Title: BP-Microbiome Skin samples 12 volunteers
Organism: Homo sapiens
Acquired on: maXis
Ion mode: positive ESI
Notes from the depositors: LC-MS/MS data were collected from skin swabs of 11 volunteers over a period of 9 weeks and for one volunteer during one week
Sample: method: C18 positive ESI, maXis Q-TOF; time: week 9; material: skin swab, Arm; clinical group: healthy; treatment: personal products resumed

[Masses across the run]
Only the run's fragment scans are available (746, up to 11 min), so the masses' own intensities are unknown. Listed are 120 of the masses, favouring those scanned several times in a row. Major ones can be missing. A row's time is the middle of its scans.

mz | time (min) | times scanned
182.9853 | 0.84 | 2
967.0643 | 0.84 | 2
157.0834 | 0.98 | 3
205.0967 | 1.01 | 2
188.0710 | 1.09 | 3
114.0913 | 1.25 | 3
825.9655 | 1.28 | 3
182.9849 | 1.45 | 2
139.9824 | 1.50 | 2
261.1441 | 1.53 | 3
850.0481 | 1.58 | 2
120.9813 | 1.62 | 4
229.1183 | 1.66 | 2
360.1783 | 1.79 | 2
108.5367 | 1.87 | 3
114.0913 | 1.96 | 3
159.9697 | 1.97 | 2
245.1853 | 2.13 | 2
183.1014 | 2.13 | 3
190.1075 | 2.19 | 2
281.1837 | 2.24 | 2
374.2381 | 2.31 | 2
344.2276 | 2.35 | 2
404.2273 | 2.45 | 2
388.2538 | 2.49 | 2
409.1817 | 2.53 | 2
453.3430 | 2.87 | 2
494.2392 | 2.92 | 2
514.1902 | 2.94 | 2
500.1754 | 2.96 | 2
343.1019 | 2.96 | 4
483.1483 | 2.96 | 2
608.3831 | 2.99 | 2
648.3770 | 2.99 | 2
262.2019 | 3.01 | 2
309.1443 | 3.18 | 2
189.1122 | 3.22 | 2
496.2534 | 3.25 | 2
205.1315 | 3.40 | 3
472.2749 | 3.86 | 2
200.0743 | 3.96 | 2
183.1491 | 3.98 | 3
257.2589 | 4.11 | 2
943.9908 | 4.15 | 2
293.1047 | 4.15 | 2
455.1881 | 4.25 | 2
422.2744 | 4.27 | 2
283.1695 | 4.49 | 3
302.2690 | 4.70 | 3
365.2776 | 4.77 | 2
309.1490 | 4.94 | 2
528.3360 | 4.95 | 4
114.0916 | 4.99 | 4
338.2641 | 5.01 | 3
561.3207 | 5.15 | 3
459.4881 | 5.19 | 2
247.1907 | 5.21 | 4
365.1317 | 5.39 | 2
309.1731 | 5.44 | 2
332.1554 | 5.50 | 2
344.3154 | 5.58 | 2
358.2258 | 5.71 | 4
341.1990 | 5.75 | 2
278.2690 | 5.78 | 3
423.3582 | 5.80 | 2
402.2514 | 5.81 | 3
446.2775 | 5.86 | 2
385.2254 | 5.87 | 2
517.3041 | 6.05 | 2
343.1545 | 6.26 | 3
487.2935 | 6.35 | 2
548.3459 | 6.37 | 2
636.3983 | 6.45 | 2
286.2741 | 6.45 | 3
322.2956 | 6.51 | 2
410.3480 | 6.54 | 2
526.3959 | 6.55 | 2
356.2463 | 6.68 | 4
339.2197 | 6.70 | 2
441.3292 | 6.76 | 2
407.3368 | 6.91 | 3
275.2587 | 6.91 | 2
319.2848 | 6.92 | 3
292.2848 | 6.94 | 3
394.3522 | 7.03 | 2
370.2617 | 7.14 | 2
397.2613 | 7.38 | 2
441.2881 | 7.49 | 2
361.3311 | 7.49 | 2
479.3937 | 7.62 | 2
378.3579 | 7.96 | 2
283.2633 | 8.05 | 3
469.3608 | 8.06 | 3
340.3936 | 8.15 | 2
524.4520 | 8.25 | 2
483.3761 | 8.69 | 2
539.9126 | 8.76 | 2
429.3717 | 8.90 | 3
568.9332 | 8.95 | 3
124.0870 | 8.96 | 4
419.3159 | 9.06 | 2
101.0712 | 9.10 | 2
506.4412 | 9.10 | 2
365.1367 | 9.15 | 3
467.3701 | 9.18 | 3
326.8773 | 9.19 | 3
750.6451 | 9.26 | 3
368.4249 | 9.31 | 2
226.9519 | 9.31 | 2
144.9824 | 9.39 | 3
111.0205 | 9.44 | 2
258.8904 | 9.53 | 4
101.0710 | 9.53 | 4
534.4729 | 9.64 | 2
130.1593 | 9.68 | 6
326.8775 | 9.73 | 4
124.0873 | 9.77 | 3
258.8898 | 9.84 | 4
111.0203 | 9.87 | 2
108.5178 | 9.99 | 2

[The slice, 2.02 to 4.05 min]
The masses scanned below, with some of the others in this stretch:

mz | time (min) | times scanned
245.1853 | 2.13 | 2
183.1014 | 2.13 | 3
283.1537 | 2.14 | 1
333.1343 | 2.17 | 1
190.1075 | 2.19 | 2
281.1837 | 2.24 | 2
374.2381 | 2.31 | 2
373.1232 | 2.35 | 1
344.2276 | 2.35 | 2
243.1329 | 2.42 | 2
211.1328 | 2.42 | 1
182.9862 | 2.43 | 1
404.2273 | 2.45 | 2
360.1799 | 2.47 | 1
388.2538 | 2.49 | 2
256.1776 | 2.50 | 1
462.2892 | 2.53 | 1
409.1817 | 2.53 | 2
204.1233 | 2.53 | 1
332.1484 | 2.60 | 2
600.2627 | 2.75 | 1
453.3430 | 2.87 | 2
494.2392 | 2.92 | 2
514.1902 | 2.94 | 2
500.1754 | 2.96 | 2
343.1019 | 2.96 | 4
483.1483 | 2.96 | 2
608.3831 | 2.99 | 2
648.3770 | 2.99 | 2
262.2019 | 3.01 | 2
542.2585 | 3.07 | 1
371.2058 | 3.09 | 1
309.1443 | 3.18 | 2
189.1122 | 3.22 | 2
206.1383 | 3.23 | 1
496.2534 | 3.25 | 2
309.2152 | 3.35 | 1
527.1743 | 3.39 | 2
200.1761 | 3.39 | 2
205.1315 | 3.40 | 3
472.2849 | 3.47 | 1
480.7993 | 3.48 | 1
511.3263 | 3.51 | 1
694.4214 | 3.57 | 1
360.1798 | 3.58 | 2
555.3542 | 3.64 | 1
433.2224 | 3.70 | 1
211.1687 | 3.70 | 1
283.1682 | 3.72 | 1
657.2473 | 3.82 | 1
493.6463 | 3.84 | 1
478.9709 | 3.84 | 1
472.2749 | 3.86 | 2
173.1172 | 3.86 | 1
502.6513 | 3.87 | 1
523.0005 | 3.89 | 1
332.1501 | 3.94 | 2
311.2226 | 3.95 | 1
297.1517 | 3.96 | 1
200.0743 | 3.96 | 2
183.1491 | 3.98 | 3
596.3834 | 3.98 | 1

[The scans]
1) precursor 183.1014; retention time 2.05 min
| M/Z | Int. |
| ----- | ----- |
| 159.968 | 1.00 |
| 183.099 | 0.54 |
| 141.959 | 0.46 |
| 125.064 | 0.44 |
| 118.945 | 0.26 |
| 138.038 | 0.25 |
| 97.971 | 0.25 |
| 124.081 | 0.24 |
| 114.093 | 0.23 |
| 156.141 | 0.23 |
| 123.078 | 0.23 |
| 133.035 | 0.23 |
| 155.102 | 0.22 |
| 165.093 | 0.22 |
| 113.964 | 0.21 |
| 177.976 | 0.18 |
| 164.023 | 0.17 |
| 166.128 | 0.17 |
Unknown.

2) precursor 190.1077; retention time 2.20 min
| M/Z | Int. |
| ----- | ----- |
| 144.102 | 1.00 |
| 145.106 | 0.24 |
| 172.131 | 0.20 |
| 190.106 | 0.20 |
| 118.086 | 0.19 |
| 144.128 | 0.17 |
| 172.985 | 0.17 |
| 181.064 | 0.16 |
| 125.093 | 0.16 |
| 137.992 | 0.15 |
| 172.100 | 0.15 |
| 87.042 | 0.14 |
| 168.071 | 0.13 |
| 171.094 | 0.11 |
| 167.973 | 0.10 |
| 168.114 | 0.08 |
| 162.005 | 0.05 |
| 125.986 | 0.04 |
Composition C8H16NO4+; not identified further.

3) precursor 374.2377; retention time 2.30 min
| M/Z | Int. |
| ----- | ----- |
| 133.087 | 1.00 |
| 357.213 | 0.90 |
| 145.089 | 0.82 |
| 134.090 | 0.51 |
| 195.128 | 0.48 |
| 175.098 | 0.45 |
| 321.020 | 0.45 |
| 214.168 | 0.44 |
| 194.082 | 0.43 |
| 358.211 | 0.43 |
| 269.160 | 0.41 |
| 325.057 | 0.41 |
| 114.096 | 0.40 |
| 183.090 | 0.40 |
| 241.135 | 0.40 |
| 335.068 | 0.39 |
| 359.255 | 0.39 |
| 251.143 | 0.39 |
Best ion formula, uncertain: C15H36NO9+. This spectrum alone may not be enough to confirm it.

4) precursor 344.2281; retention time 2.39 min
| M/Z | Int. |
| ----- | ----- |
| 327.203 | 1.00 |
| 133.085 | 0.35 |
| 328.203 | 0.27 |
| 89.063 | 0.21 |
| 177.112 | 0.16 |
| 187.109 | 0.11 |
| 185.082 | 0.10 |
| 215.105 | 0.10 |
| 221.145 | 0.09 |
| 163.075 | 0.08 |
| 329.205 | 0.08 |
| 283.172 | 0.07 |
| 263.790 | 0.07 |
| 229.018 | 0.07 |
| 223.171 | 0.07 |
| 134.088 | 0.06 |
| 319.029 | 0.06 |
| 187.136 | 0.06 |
C14H30O8, seen as [M+NH4]+; assigned to heptaethylene glycol, OCCOCCOCCOCCOCCOCCOCCO. A better scan would help confirm this.
Ranked candidates for C14H30O8 [M+NH4]+:
- heptaethylene glycol, OCCOCCOCCOCCOCCOCCOCCO 90%
- something else 10%
Peak assignments:
- m/z 133.085 C6H13O3+
- m/z 163.075 C10H11O2+
- m/z 177.112 C8H17O4+
- m/z 185.082 C9H13O4+
- m/z 327.203 C14H31O8+ (NH3 lost)

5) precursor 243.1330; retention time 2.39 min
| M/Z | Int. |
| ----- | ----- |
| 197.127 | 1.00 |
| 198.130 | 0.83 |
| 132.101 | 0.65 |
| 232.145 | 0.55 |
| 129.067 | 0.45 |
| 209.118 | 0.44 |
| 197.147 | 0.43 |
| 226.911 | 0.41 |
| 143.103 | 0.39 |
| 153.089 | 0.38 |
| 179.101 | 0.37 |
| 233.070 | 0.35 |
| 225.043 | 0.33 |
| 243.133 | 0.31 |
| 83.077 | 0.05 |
Composition C11H19N2O4+; not identified further. A better scan would help confirm this.

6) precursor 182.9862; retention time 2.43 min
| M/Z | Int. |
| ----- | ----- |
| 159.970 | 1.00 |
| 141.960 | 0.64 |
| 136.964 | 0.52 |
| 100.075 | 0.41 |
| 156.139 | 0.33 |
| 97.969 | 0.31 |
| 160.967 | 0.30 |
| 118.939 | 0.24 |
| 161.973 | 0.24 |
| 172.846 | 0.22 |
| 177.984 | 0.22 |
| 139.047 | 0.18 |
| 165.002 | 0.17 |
Reads as inorganic or metal-containing ion. A better scan would help confirm this.

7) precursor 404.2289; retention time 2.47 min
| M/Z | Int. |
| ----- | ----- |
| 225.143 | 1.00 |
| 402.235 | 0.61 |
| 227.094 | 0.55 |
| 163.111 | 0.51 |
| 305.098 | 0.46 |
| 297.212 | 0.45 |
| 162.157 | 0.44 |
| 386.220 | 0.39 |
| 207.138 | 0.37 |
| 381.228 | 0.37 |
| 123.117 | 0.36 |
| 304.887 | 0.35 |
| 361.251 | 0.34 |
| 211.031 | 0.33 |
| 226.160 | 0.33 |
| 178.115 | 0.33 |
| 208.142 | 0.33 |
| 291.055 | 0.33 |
Best ion formula, uncertain: C19H34NO8+. A better scan would help confirm this.

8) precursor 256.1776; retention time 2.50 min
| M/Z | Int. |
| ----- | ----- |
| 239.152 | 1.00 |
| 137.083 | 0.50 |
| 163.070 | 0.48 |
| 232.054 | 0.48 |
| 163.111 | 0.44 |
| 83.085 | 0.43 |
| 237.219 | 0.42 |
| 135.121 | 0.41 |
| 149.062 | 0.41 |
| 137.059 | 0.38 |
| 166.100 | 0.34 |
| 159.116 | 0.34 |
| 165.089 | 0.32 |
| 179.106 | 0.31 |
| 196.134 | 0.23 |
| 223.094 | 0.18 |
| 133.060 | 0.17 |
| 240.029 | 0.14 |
Neutral losses: NH3 to 239.152. Fragments with one fitting formula: 83.085 C6H11+.

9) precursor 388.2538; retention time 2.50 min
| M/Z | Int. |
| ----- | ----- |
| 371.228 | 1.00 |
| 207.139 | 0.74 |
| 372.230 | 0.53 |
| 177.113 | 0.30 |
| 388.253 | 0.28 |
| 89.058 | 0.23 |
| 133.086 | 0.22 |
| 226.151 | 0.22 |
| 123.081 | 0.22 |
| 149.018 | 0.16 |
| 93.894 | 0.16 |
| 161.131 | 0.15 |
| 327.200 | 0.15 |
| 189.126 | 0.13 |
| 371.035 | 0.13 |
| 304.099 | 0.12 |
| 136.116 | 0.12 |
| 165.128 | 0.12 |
[M+NH4]+ of C16H34O9, probably Octaethylene glycol, OCCOCCOCCOCCOCCOCCOCCOCCO. A better scan would help confirm this.
Ranked candidates for C16H34O9 [M+NH4]+:
- Octaethylene glycol, OCCOCCOCCOCCOCCOCCOCCOCCO 78%
- something else 22%
Peak assignments:
- m/z 89.058 C4H9O2+
- m/z 123.081 C8H11O+
- m/z 133.086 C6H13O3+
- m/z 161.131 C12H17+
- m/z 165.128 C11H17O+
- m/z 177.113 C8H17O4+
- m/z 189.126 C13H17O+
- m/z 207.139 C13H19O2+
- m/z 327.200 C14H31O8+ (C2H7NO lost)
- m/z 371.228 C16H35O9+ (NH3 lost)
- m/z 388.253 C16H38NO9+ (precursor)

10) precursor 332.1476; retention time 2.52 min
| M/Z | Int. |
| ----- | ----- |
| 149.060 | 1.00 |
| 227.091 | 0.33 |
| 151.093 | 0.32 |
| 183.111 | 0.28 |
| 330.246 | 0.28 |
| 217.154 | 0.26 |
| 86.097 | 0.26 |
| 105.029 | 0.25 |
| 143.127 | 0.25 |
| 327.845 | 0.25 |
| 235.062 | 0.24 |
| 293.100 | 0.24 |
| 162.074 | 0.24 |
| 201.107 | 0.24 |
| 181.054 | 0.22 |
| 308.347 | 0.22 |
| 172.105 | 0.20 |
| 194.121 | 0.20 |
Best ion formula, uncertain: C18H22NO5+. A better scan would help confirm this. Some main peaks are unassigned, so the spectrum may be mixed.

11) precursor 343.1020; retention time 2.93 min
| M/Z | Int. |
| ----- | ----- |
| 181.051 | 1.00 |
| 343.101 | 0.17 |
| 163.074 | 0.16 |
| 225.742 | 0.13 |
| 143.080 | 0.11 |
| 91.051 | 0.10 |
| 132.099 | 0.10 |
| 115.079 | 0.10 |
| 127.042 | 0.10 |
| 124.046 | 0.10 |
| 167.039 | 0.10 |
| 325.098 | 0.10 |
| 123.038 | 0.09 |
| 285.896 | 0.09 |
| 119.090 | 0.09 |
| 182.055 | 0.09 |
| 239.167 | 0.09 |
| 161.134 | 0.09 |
Best ion formula, uncertain: C15H19O9+. A better scan would help confirm this.
Peak assignments:
- m/z 163.074 C10H11O2+
- m/z 181.051 C9H9O4+
- m/z 343.101 C15H19O9+ (precursor)

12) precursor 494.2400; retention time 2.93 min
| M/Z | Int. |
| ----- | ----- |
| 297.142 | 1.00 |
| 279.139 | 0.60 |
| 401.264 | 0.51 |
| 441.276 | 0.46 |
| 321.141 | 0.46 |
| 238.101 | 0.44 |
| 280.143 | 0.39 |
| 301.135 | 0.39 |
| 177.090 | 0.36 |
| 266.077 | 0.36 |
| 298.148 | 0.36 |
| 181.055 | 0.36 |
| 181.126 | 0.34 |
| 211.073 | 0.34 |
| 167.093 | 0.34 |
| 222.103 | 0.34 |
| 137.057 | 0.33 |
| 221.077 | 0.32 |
Best ion formula, uncertain: C25H36NO9+. A better scan would help confirm this.
Peak assignments:
- m/z 167.093 C6H15O5+
- m/z 177.090 C11H13O2+
- m/z 211.073 C14H11O2+

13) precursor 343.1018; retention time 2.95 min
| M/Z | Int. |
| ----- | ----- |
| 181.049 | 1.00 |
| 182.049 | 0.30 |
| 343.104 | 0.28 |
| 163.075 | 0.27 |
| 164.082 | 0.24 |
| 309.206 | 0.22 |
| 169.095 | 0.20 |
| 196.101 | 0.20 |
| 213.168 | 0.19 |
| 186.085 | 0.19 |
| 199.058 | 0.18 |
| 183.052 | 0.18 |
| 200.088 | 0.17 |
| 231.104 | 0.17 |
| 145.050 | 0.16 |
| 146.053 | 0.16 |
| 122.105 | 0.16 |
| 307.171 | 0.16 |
Best ion formula, uncertain: C15H19O9+. A better scan would help confirm this. Some main peaks are unassigned, so the spectrum may be mixed.

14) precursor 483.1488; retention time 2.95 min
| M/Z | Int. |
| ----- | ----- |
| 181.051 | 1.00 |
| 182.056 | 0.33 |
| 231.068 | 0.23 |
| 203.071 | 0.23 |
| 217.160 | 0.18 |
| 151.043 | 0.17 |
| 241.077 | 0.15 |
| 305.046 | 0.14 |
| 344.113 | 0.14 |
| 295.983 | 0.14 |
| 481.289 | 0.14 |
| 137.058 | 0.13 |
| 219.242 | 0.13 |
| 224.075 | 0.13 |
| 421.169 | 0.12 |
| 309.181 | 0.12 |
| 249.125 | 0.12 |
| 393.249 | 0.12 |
Best ion formula, uncertain: C22H27O12+. This ion alone may not settle the call.

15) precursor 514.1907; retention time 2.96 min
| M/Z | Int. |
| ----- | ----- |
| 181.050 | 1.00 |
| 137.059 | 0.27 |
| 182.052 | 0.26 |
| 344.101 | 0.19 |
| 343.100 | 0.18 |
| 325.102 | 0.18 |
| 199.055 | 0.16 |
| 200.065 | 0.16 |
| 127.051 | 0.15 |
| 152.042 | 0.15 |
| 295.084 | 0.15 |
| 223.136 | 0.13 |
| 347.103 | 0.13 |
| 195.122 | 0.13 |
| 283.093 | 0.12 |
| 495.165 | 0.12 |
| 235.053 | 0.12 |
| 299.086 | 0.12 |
Best ion formula, uncertain: C23H32NO12+.
Ranked candidates for C23H28O12 [M+NH4]+:
- COc1cc(CO)ccc1OC1OC(COC(=O)c2cc(OC)c(O)c(OC)c2)C(O)C(O)C1O 5%
- COc1cc(C(=O)OCC2OC(OCCc3ccc(O)c(O)c3)C(O)C(O)C2O)cc(OC)c1O 4%
- COc1cc(COC2OC(COC(=O)c3c(OC)ccc(O)c3OC)C(O)C(O)C2O)ccc1O 3%
- COc1cc(C(=O)OCC2OC(Oc3cc(CCO)ccc3O)C(O)C(O)C2O)cc(OC)c1O 3%
- something else 85%
Peak assignments:
- m/z 137.059 C8H9O2+
- m/z 181.050 C9H9O4+
- m/z 195.122 C8H19O5+
- m/z 343.100 C15H19O9+

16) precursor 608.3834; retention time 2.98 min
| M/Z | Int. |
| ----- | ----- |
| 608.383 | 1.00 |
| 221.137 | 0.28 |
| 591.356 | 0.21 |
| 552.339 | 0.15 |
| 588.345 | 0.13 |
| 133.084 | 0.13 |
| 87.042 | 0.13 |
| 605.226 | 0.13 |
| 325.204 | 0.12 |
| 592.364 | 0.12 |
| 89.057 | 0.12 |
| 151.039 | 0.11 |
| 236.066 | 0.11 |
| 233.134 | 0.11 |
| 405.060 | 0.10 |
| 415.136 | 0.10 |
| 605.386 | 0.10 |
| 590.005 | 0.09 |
Best ion formula, uncertain: C26H58NO14+. A better scan would help confirm this.

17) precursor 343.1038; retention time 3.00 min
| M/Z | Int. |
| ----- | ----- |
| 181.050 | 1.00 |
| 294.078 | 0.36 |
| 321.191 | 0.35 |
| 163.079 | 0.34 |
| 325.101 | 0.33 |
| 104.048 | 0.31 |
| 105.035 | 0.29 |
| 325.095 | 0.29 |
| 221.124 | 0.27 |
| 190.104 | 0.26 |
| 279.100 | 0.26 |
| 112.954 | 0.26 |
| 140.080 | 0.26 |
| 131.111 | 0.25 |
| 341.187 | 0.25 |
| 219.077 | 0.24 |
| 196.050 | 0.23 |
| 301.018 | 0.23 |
Best ion formula, uncertain: C15H19O9+. A better scan would help confirm this. Some main peaks are unassigned, so the spectrum may be mixed.

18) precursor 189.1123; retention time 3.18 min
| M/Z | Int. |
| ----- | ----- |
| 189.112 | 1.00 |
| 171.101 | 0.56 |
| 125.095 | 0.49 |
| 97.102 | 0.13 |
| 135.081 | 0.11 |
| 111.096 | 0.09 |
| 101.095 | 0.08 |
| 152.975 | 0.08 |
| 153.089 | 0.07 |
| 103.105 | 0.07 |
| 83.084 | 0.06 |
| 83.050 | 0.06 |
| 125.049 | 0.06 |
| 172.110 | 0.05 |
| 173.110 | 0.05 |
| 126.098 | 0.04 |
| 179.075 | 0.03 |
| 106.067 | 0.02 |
Tentatively Azelaic acid, O=C(O)CCCCCCCC(=O)O (C9H16O4, [M+H]+).
Ranked candidates for C9H16O4 [M+H]+:
- Azelaic acid, O=C(O)CCCCCCCC(=O)O 66%
- something else 34%
Peak assignments:
- m/z 83.050 C5H7O+
- m/z 97.102 C7H13+ (C2H4O4 lost)
- m/z 101.095 C6H13O+ (C3H4O3 lost)
- m/z 125.095 C8H13O+ (CH2O2 + H2O lost)
- m/z 135.081 C9H11O+ (3 H2O lost)
- m/z 171.101 C9H15O3+ (H2O lost)
- m/z 189.112 C9H17O4+ (precursor)

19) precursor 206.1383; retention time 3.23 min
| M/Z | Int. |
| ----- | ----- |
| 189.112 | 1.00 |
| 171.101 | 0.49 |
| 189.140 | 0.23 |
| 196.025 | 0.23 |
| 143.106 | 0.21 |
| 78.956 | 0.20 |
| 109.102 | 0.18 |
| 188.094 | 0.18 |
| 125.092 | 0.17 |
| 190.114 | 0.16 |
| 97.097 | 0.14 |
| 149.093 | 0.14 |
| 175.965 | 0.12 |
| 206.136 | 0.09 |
Appears at about the same time as scan 18, and together they fit one molecule, C9H16O4, as [M+H]+ there and [M+NH4]+ here. That would make the ion C9H20NO4+.
Peak assignments:
- m/z 109.102 C8H13+
- m/z 143.106 C8H15O2+ (CH5NO2 lost)
- m/z 171.101 C9H15O3+ (H2O + NH3 lost)
- m/z 189.112 C9H17O4+ (NH3 lost)
- m/z 206.136 C9H20NO4+ (precursor)

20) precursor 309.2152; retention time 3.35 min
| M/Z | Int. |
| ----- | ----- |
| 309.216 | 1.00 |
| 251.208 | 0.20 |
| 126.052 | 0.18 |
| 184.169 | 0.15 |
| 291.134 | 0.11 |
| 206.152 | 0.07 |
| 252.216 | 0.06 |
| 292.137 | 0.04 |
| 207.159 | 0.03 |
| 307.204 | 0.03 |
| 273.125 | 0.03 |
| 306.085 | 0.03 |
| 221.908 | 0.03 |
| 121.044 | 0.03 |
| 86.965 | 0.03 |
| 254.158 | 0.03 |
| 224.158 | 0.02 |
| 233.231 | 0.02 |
Composition C15H30N2NaO3+; not identified further. This ion alone may not settle the call.
Peak assignments:
- m/z 126.052 C4H9NNaO2+
- m/z 184.169 C11H22NO+
- m/z 251.208 C13H28N2NaO+ (C2H2O2 lost)
- m/z 309.216 C15H30N2NaO3+ (precursor)

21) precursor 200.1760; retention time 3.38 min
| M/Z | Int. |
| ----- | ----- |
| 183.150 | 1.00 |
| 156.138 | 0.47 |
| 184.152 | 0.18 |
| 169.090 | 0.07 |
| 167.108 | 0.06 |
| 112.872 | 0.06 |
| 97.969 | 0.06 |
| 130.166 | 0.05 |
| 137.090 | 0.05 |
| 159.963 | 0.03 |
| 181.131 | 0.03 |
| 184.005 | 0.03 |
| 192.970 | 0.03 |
Composition C10H22N3O+; not identified further. This ion alone may not settle the call.
Peak assignments:
- m/z 156.138 C9H18NO+ (CH4N2 lost)
- m/z 183.150 C10H19N2O+ (NH3 lost)

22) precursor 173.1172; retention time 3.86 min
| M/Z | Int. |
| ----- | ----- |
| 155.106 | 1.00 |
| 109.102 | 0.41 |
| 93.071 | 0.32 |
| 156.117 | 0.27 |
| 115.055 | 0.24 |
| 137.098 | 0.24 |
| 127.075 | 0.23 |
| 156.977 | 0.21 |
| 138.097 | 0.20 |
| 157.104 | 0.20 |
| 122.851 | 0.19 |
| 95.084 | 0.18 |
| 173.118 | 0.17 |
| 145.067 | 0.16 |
C9H17O3+; most likely C9H16O3 as [M+H]+. No structure assigned.
Peak assignments:
- m/z 93.071 C7H9+
- m/z 95.084 C7H11+ (C2H6O3 lost)
- m/z 109.102 C8H13+ (CH2O2 + H2O lost)
- m/z 127.075 C7H11O2+ (C2H6O lost)
- m/z 155.106 C9H15O2+ (H2O lost)
- m/z 173.118 C9H17O3+ (precursor)

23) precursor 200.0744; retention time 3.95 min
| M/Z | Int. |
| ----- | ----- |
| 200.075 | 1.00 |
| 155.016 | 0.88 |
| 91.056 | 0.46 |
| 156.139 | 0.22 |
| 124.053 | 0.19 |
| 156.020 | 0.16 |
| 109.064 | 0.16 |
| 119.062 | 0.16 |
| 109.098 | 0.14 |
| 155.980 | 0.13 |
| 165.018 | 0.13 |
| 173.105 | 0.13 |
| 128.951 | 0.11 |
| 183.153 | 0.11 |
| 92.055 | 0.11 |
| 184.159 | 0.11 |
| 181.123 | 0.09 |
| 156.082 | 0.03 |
Composition C9H14NO2S+; not identified further. A better scan would help confirm this.

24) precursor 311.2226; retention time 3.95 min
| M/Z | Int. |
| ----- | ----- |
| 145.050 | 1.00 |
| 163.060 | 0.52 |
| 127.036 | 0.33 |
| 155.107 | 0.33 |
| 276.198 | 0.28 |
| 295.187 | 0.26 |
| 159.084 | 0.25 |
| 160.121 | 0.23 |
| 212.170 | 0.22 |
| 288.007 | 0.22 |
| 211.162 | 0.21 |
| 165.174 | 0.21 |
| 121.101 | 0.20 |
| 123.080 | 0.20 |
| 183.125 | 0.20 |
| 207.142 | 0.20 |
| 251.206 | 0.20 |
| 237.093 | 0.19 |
Best ion formula, uncertain: C18H31O4+. Some main peaks are unassigned, so the spectrum may be mixed.

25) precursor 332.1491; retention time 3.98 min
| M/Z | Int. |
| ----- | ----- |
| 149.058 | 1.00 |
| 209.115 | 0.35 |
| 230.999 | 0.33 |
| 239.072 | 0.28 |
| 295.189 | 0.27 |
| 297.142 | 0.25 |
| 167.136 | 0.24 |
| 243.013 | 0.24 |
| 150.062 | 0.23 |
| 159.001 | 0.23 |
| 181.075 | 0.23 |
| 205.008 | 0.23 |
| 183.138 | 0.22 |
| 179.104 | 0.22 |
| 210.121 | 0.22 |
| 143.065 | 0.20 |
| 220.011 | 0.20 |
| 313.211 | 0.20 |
Best ion formula, uncertain: C18H22NO5+. Some main peaks are unassigned, so the spectrum may be mixed.

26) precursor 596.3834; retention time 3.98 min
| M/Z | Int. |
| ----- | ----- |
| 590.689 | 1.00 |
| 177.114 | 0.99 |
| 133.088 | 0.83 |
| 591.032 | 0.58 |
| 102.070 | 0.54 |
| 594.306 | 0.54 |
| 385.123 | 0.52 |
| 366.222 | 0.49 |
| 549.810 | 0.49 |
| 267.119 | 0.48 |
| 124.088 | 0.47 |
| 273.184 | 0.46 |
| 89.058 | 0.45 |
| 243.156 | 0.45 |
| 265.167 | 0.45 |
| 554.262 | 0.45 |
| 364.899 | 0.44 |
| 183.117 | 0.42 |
Best ion formula, uncertain: C32H54NO9+. This spectrum alone may not be enough to confirm it.

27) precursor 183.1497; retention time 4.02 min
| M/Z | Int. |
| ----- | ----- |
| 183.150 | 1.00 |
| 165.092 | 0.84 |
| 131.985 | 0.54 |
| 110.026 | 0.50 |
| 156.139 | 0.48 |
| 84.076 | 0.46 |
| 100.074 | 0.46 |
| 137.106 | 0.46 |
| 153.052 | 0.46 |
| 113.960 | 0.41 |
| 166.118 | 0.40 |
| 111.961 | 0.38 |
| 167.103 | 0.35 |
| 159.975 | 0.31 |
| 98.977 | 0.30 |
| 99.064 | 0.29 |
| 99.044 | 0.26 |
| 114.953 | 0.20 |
Composition C10H19N2O+; not identified further. A better scan would help confirm this. Some main peaks are unassigned, so the spectrum may be mixed.

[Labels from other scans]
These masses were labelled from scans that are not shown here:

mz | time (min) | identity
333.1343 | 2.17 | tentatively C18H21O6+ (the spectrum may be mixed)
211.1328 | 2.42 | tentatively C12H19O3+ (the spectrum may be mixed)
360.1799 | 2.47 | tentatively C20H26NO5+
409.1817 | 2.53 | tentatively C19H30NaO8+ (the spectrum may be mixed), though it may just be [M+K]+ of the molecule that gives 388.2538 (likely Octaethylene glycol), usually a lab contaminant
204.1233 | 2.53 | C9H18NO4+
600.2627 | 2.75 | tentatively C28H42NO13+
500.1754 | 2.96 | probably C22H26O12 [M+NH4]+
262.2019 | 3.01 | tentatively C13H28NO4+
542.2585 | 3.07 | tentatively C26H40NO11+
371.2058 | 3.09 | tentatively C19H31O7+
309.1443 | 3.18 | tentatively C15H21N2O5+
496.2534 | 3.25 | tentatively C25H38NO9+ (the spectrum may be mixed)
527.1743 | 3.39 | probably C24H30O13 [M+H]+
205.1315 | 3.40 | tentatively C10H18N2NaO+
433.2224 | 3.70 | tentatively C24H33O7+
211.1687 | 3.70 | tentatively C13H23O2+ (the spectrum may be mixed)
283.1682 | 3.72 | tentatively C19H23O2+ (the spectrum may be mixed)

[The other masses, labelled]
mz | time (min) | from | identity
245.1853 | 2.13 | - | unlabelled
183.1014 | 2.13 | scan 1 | unlabelled
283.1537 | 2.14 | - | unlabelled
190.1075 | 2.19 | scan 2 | probably C8H16NO4+
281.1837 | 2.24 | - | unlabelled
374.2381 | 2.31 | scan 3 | tentatively C15H36NO9+
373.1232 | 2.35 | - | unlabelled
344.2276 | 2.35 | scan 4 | likely heptaethylene glycol, C14H30O8 [M+NH4]+, usually a lab contaminant
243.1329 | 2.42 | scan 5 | probably C11H19N2O4+
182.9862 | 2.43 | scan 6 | probably an inorganic or metal-containing ion
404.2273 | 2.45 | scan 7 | tentatively C19H34NO8+
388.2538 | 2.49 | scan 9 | likely Octaethylene glycol, C16H34O9 [M+NH4]+, usually a lab contaminant
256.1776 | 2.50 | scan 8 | unlabelled
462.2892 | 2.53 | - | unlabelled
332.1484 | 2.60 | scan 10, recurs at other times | tentatively C18H22NO5+ (the spectrum may be mixed) (perhaps background, or a peak's tail)
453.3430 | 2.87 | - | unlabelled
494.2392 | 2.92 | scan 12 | tentatively C25H36NO9+
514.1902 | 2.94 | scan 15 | tentatively C23H32NO12+
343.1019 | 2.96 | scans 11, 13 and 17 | tentatively C15H19O9+
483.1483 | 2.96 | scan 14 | tentatively C22H27O12+
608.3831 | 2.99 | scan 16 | tentatively C26H58NO14+
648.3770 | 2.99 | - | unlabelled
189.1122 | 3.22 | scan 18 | tentatively Azelaic acid, C9H16O4 [M+H]+
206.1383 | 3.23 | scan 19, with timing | probably [M+NH4]+ of the molecule that gives 189.1122 (tentatively Azelaic acid)
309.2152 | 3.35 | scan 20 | probably C15H30N2NaO3+
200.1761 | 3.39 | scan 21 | probably C10H22N3O+
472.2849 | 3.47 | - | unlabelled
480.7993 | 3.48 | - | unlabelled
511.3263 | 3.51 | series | probably a PEG-type polymer or detergent, one of a series 44.026 Da apart in neutral mass
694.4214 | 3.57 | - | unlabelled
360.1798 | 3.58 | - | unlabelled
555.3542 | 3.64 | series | probably a PEG-type polymer or detergent, one of a series 44.026 Da apart in neutral mass
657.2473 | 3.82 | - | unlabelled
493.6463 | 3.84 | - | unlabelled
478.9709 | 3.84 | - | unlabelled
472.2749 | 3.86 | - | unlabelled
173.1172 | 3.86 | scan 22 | probably C9H16O3 [M+H]+
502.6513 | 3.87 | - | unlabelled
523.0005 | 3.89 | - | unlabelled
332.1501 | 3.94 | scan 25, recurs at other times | tentatively C18H22NO5+ (the spectrum may be mixed) (perhaps background, or a peak's tail)
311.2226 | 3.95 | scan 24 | tentatively C18H31O4+ (the spectrum may be mixed)
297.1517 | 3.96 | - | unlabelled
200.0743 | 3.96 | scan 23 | probably C9H14NO2S+
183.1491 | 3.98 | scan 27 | probably C10H19N2O+ (the spectrum may be mixed)
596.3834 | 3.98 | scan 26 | tentatively C32H54NO9+

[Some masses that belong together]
- At 3.22 min, 2 masses probably come from one molecule, tentatively Azelaic acid (C9H16O4): 189.1122 [M+H]+ and 206.1383 [M+NH4]+.